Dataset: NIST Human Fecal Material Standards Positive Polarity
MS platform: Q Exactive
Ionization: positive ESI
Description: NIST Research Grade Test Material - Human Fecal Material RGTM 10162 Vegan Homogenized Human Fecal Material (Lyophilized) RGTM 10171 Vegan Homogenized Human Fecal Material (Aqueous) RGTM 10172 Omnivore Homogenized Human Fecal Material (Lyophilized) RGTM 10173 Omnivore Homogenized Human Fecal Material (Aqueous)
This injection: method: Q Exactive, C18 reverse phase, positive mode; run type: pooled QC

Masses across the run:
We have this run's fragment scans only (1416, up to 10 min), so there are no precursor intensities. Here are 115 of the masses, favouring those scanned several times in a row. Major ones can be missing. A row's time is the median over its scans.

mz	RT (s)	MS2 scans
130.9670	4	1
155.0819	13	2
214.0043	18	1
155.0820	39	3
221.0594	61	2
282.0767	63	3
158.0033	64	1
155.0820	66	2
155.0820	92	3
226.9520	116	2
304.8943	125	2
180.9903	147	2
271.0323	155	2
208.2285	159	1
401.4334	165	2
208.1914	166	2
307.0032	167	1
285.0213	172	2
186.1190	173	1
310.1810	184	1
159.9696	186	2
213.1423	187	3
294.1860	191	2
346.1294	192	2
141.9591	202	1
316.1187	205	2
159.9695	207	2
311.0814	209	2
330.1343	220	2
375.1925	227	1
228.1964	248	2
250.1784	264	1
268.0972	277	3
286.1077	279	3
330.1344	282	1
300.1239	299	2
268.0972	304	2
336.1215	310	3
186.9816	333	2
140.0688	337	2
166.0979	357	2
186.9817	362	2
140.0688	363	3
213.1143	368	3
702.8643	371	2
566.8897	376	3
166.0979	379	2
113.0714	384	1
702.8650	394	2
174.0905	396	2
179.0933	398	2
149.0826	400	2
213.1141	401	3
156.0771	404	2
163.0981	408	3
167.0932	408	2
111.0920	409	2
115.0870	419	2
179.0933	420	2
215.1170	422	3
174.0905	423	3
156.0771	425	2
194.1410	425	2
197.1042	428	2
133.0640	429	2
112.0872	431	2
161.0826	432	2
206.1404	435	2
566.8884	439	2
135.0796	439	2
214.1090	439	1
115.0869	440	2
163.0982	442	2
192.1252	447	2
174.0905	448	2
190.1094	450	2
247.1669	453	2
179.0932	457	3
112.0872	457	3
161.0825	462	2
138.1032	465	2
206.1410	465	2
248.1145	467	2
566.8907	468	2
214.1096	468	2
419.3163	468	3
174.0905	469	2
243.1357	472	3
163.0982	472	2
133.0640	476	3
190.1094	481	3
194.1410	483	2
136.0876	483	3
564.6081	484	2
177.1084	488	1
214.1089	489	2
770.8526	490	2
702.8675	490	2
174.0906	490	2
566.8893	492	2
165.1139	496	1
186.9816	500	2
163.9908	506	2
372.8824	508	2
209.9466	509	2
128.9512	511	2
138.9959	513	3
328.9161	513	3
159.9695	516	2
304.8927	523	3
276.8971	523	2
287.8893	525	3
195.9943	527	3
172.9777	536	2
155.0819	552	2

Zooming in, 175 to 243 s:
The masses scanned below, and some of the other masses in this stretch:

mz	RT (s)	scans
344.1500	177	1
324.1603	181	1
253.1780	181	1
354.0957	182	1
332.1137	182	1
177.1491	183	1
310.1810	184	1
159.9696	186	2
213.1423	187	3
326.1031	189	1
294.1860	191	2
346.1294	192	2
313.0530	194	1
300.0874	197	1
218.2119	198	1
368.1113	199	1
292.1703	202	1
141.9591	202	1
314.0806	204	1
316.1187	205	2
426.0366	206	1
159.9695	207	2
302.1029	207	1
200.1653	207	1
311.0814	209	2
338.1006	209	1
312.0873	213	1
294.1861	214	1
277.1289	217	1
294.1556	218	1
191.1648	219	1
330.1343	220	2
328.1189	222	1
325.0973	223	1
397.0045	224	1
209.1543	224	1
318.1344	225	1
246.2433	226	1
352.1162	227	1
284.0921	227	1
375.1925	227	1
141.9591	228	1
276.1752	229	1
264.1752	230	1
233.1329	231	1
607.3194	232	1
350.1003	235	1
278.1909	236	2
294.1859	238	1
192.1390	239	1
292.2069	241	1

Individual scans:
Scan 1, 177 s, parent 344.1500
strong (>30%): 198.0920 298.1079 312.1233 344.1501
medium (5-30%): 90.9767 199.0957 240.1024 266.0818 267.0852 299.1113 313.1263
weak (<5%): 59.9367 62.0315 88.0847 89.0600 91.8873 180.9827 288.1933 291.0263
C19H22NO5+; most likely C19H21NO5 as [M+H]+. No structure assigned.
Assigned peaks:
- 198.0920 C13H12NO+
- 240.1024 C15H14NO2+
- 266.0818 C16H12NO3+
- 298.1079 C17H16NO4+ (loss of C2H6O)
- 312.1233 C18H18NO4+ (loss of CH4O)
- 344.1501 precursor

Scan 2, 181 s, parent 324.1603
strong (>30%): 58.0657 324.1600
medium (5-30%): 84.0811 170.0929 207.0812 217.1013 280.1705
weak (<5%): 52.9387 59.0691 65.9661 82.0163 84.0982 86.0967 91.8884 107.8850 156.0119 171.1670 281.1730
C20H22NO3+; most likely C20H21NO3 as [M+H]+. No structure assigned. A better scan would help confirm this.
Possible structures for C20H21NO3 [M+H]+ (probability):
- CN(C)CCC=C1c2ccccc2COc2ccc(C(=O)O)cc21, p=36%
- other, p=64%
Assigned peaks:
- 58.0657 C3H8N+
- 84.0811 C5H10N+
- 207.0812 C15H11O+
- 217.1013 C17H13+
- 280.1705 C19H22NO+ (loss of CO2)
- 324.1600 precursor

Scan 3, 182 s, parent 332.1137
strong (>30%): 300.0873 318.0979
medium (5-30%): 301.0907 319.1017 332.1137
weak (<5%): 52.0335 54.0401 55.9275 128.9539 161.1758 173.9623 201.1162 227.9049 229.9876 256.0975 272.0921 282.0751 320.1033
C17H18NO6+; most likely C17H17NO6 as [M+H]+. No structure assigned.
Assigned peaks:
- 300.0873 C16H14NO5+ (loss of CH4O)
- 318.0979 C16H16NO6+ (loss of CH2)
- 332.1137 precursor

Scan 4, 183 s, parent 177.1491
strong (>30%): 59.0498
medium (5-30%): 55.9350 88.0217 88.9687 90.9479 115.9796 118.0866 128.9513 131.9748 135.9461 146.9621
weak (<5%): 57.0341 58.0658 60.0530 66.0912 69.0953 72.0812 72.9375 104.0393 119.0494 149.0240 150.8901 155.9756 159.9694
Ion formula probably C9H21O3+. Class: Organooxygen compounds.
Assigned peaks:
- 59.0498 C3H7O+

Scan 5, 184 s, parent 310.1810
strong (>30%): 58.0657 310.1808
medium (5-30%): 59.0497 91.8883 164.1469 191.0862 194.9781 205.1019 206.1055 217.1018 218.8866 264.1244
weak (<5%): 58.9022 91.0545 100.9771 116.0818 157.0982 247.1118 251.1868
The ion is C20H24NO2+.
Assigned peaks:
- 58.0657 C3H8N+
- 59.0497 C3H7O+
- 91.0545 C7H7+
- 191.0862 C15H11+
- 205.1019 C16H13+
- 217.1018 C17H13+
- 247.1118 C18H15O+
- 310.1808 precursor

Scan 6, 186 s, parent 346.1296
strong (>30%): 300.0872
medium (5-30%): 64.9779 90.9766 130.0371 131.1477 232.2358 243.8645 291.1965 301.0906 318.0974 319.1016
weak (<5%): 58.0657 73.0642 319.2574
Mass differences fit C2H4 to 318.0974, C2H6O to 300.0872. Candidate ion formulas, none certain: C18H20NO6+ 0.45.

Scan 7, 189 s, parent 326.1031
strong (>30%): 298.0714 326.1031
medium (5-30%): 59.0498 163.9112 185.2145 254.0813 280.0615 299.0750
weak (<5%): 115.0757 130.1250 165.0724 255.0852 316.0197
C18H16NO5+; most likely C18H15NO5 as [M+H]+. No structure assigned.
Assigned peaks:
- 59.0498 C3H7O+
- 254.0813 C15H12NO3+ (loss of C3H4O2)
- 280.0615 C16H10NO4+ (loss of C2H6O)
- 298.0714 C16H12NO5+ (loss of C2H4)
- 326.1031 precursor

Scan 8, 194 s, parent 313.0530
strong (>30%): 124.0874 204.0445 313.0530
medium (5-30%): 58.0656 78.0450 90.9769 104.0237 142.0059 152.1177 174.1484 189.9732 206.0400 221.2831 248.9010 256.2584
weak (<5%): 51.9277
Tentatively Cc1cc(C)nc(NS(=O)(=O)c2ccc(N)c(Cl)c2)n1 (C12H13ClN4O2S, [M+H]+). Class: Benzene and substituted derivatives.
Possible structures for C12H13ClN4O2S [M+H]+ (probability):
- Cc1cc(C)nc(NS(=O)(=O)c2ccc(N)c(Cl)c2)n1, p=51%
- Cc1cc(C)nc(NS(=O)(=O)c2ccc(N)cc2Cl)n1, p=16%
- Cc1cc(C)nc(NS(=O)(=O)c2ccc(NCl)cc2)n1, p=4%
- other, p=29%
Assigned peaks:
- 58.0656 C3H8N+
- 124.0874 C6H10N3+
- 142.0059 C6H5ClNO+
- 189.9732 C6H5ClNO2S+
- 204.0445 C11H9ClN2+•
- 313.0530 precursor

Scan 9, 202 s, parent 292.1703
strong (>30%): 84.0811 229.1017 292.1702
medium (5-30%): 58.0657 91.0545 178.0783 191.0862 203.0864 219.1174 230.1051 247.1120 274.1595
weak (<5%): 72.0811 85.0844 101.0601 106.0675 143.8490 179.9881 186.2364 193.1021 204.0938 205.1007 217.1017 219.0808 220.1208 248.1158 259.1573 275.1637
C20H22NO+; most likely C20H21NO as [M+H]+. No structure assigned. Class: Dibenzocycloheptenes.
Possible structures for C20H21NO [M+H]+ (probability):
- CN(C)CCC=C1c2ccccc2C2OC2c2ccccc21, p=24%
- CN(C)CCC=C1c2ccccc2CC(=O)c2ccccc21 (in silico), p=14%
- other, p=62%
Assigned peaks:
- 58.0657 C3H8N+
- 84.0811 C5H10N+
- 91.0545 C7H7+
- 178.0783 C14H10+•
- 191.0862 C15H11+
- 193.1021 C15H13+ (loss of C5H9NO)
- 203.0864 C16H11+ (loss of C4H11NO)
- 217.1017 C17H13+ (loss of C3H9NO)
- 219.0808 C16H11O+ (loss of C4H11N)
- 219.1174 C17H15+ (loss of C3H7NO)
- 229.1017 C18H13+
- 247.1120 C18H15O+ (loss of C2H7N)
- 274.1595 C20H20N+ (loss of H2O)
- 292.1702 precursor

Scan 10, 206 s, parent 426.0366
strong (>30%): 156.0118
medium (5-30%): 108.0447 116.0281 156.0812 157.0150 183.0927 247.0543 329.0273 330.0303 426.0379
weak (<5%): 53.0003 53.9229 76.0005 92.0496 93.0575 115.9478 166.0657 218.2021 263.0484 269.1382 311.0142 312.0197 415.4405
C15H16N5O4S3+; most likely C15H15N5O4S3 as [M+H]+. No structure assigned. Class: Benzene and substituted derivatives.
Possible structures for C15H15N5O4S3 [M+H]+ (probability):
- Cc1nnc(NS(=O)(=O)c2ccc(NS(=O)(=O)c3ccc(N)cc3)cc2)s1 (in silico), p=22%
- other, p=78%
Assigned peaks:
- 108.0447 C6H6NO+
- 116.0281 C3H6N3S+
- 156.0118 C6H6NO2S+
- 156.0812 C11H10N+
- 183.0927 C12H11N2+
- 247.0543 C12H11N2O2S+
- 426.0379 precursor

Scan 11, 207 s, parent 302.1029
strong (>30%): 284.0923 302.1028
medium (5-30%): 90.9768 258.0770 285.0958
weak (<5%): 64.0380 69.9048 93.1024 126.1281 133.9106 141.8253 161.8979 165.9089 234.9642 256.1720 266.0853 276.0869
C16H16NO5+; most likely C16H15NO5 as [M+H]+. No structure assigned.
Assigned peaks:
- 258.0770 C14H12NO4+ (loss of C2H4O)
- 284.0923 C16H14NO4+ (loss of H2O)
- 302.1028 precursor

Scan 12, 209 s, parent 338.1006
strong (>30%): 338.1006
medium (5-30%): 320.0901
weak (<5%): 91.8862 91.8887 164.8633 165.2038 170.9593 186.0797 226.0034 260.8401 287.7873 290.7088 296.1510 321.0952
C17H17NNaO5+; most likely C17H17NO5 as [M+Na]+. No structure assigned. This ion alone may not settle the call.
Assigned peaks:
- 320.0901 C17H15NNaO4+ (loss of H2O)
- 338.1006 precursor

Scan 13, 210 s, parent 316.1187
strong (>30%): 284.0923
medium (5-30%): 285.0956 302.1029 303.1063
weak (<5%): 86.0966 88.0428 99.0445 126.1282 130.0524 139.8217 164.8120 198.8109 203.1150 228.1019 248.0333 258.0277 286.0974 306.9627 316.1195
Elutes with scan 12, and the two masses fit one molecule, C17H17NO5, as [M+Na]+ there and [M+H]+ here. The ion is then C17H18NO5+.
Assigned peaks:
- 284.0923 C16H14NO4+ (loss of CH4O)
- 302.1029 C16H16NO5+ (loss of CH2)
- 316.1195 precursor

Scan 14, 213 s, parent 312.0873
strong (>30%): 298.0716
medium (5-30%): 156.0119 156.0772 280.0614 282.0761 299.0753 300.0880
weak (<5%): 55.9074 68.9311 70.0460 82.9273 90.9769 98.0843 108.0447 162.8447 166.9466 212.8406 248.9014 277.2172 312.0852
Candidate ion formulas, none certain: C17H14NO5+ 0.91. If C17H14NO5+: assigned product ions: 298.0716 C16H12NO5+, 282.0761 C16H12NO4+, 280.0614 C16H10NO4+, 108.0447 C6H6NO+.

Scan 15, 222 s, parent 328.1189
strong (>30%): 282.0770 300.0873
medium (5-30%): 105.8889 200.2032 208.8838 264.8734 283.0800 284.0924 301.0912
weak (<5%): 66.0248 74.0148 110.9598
C18H18NO5+; most likely C18H17NO5 as [M+H]+. No structure assigned.
Assigned peaks:
- 282.0770 C16H12NO4+ (loss of C2H6O)
- 284.0924 C16H14NO4+ (loss of C2H4O)
- 300.0873 C16H14NO5+ (loss of C2H4)

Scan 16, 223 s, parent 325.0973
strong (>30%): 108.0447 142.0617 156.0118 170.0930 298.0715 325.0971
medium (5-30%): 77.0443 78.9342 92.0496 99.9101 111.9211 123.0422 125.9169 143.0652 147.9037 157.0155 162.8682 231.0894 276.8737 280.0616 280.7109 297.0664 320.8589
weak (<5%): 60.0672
C13H17N4O4S+; most likely C13H16N4O4S as [M+H]+. No structure assigned. Class: Benzene and substituted derivatives.
Possible structures for C13H16N4O4S [M+H]+ (probability):
- CCOc1nc(NS(=O)(=O)c2ccc(N)cc2)cc(OC)n1 (in silico), p=9%
- CCOc1cc(NS(=O)(=O)c2ccc(N)cc2)nc(OC)n1 (in silico), p=5%
- CCOc1cc(OC)nc(NS(=O)(=O)c2ccc(N)cc2)n1 (in silico), p=3%
- other, p=83%
Assigned peaks:
- 92.0496 C6H6N+
- 108.0447 C6H6NO+
- 142.0617 C5H8N3O2+
- 156.0118 C6H6NO2S+
- 170.0930 C7H12N3O2+
- 297.0664 C11H13N4O4S+ (loss of C2H4)
- 325.0971 precursor

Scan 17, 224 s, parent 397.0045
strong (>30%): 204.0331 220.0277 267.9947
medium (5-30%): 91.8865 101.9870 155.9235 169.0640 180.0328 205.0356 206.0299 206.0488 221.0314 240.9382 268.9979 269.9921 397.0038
C14H11Cl2N6O2S+; most likely C14H10Cl2N6O2S as [M+H]+. No structure assigned. Class: Benzene and substituted derivatives.
Assigned peaks:
- 180.0328 C8H7ClN3+
- 206.0488 C10H9ClN3+
- 220.0277 C10H7ClN3O+
- 267.9947 C10H7ClN3O2S+
- 397.0038 precursor

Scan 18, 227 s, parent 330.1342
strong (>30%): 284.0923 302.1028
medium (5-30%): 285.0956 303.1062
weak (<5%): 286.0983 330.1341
C18H20NO5+; most likely C18H19NO5 as [M+H]+. No structure assigned.
Assigned peaks:
- 284.0923 C16H14NO4+ (loss of C2H6O)
- 302.1028 C16H16NO5+ (loss of C2H4)
- 330.1341 precursor

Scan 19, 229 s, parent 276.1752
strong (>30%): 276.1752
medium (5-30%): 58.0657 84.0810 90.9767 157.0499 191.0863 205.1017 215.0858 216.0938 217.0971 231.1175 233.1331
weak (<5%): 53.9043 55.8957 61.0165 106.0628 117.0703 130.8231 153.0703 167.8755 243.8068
C20H22N+; most likely C20H21N as [M+H]+. No structure assigned. Class: Dibenzocycloheptenes.
Possible structures for C20H21N [M+H]+ (probability):
- cyclobenzaprine, CN(C)CCC=C1c2ccccc2C=Cc2ccccc21, p=45%
- CN(C)CCC=C1C=c2ccccc2=Cc2ccccc21, p=6%
- other, p=49%
Assigned peaks:
- 58.0657 C3H8N+
- 84.0810 C5H10N+
- 117.0703 C9H9+
- 153.0703 C12H9+
- 191.0863 C15H11+ (loss of C5H11N)
- 205.1017 C16H13+ (loss of C4H9N)
- 216.0938 C17H12+•
- 231.1175 C18H15+ (loss of C2H7N)
- 233.1331 C18H17+ (loss of C2H5N)
- 276.1752 precursor

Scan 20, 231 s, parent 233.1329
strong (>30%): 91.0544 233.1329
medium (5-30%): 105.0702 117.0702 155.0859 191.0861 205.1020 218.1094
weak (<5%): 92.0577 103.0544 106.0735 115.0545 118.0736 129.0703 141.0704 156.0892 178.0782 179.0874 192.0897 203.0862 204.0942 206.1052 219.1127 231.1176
The ion is C18H17+.
Assigned peaks:
- 91.0544 C7H7+
- 105.0702 C8H9+
- 117.0702 C9H9+
- 129.0703 C10H9+
- 155.0859 C12H11+ (loss of C6H6)
- 191.0861 C15H11+ (loss of C3H6)
- 203.0862 C16H11+ (loss of C2H6)
- 205.1020 C16H13+ (loss of C2H4)
- 218.1094 C17H14+•
- 233.1329 precursor

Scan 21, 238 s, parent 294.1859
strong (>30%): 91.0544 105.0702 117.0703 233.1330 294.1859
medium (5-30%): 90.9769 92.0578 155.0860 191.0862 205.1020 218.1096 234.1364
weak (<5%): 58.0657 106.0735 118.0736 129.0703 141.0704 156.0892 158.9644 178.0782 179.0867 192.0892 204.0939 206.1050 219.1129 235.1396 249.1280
The ion is C20H24NO+. Class: Dibenzocycloheptenes.
Assigned peaks:
- 91.0544 C7H7+
- 105.0702 C8H9+
- 117.0703 C9H9+
- 155.0860 C12H11+
- 191.0862 C15H11+
- 205.1020 C16H13+ (loss of C4H11NO)
- 233.1330 C18H17+ (loss of C2H7NO)
- 294.1859 precursor

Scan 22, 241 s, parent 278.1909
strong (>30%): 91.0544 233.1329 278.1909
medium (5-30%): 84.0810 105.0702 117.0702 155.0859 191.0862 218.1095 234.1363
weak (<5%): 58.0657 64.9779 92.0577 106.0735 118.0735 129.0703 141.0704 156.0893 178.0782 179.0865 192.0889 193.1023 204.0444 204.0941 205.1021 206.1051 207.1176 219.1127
C20H23N, seen as [M+H]+. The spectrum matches Amitriptyline, c1cccc2c1C(=CCCN(C)C)c1ccccc1CC2 (MSI level 2). Belongs to Dibenzocycloheptenes.
Assigned peaks:
- 58.0657 C3H8N+ dimethyliminium
- 84.0810 C5H10N+
- 91.0544 C7H7+ benzyl/tropylium
- 105.0702 C8H9+
- 117.0702 C9H9+
- 129.0703 C10H9+
- 141.0704 C11H9+
- 155.0859 C12H11+
- 179.0865 C14H11+ (loss of C6H13N)
- 191.0862 C15H11+ (loss of C5H13N)
- 193.1023 C15H13+ (loss of C5H11N)
- 205.1021 C16H13+ from *C=C1c2ccccc2CCc2ccccc21
- 207.1176 C16H15+ from *C=C1c2ccccc2CCc2ccccc21
- 218.1095 C17H14+•
- 233.1329 C18H17+ (loss of C2H7N)
- 278.1909 precursor

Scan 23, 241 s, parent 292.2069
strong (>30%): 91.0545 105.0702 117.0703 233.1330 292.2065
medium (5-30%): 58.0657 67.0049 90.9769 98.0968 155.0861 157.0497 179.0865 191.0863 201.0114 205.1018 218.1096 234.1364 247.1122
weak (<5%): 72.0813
C21H26N+; most likely C21H25N as [M+H]+. No structure assigned. Class: Dibenzocycloheptenes.
Possible structures (probability):
- CCN(C)CCC=C1c2ccccc2CCc2ccccc21 as [M+H]+, p=44%
- CC(C)NCCC=C1c2ccccc2CCc2ccccc21 as [M+H]+, p=17%
- C[N+](C)(C)CCC=C1c2ccccc2CCc2ccccc21 as [M]+, p=6%
- other, p=33%
Assigned peaks:
- 58.0657 C3H8N+
- 72.0813 C4H10N+
- 91.0545 C7H7+
- 98.0968 C6H12N+
- 105.0702 C8H9+
- 117.0703 C9H9+
- 155.0861 C12H11+
- 179.0865 C14H11+
- 191.0863 C15H11+
- 205.1018 C16H13+ (loss of C5H13N)
- 218.1096 C17H14+•
- 233.1330 C18H17+ (loss of C3H9N)
- 292.2065 precursor

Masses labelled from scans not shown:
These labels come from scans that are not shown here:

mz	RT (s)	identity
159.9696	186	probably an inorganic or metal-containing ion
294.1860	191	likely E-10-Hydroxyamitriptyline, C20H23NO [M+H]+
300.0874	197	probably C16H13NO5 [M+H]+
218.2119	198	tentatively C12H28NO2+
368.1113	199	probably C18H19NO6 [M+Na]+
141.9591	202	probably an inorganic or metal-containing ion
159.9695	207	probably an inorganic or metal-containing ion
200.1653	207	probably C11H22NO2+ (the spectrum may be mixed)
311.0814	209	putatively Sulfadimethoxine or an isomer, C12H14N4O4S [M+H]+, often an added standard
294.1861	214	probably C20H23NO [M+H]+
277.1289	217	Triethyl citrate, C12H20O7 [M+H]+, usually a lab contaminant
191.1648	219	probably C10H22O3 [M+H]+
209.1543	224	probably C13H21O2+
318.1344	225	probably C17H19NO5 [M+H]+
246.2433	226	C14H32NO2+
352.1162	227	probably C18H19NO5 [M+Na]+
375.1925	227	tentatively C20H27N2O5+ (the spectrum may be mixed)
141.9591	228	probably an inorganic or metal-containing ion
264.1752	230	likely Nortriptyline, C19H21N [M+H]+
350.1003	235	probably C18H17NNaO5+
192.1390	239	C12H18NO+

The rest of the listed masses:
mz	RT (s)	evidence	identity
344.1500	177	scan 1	probably C19H21NO5 [M+H]+
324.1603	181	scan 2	probably C20H21NO3 [M+H]+
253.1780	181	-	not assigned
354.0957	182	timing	probably [M+Na]+ of the molecule that gives 332.1137 (C17H17NO6)
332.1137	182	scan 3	probably C17H17NO6 [M+H]+
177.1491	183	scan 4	tentatively C9H21O3+
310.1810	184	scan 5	C20H24NO2+
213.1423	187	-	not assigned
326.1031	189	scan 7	probably C18H15NO5 [M+H]+
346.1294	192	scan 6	not assigned
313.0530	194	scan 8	tentatively Cc1cc(C)nc(NS(=O)(=O)c2ccc(N)c(Cl)c2)n1, C12H13ClN4O2S [M+H]+, often an added standard
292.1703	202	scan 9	probably C20H21NO [M+H]+
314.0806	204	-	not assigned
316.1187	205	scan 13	probably C17H17NO5 [M+H]+
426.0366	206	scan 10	probably C15H15N5O4S3 [M+H]+
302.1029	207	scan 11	probably C16H15NO5 [M+H]+
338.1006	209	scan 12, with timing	probably [M+Na]+ of the molecule that gives 316.1187 (C17H17NO5)
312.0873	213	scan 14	not assigned
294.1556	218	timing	probably [M+NH4]+ of the molecule that gives 277.1289 (Triethyl citrate), usually a lab contaminant
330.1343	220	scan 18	probably C18H19NO5 [M+H]+
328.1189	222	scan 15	probably C18H17NO5 [M+H]+
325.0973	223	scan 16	probably C13H16N4O4S [M+H]+
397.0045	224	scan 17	probably C14H10Cl2N6O2S [M+H]+
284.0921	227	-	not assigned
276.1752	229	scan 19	probably C20H21N [M+H]+
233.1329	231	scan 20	C18H17+
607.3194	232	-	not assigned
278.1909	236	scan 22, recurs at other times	putatively Amitriptyline, C20H23N [M+H]+ (perhaps background, or a peak's tail)
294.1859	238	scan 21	C20H24NO+
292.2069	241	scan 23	probably C21H25N [M+H]+

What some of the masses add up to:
- At 182 s, 2 masses probably come from one molecule, C17H17NO6: 332.1137 [M+H]+ and 354.0957 [M+Na]+.
- At 205 s, 2 masses probably come from one molecule, C17H17NO5: 316.1187 [M+H]+ and 338.1006 [M+Na]+.
- At 217 s, 2 masses probably come from one molecule, Triethyl citrate (C12H20O7), usually a lab contaminant: 277.1289 [M+H]+ and 294.1556 [M+NH4]+.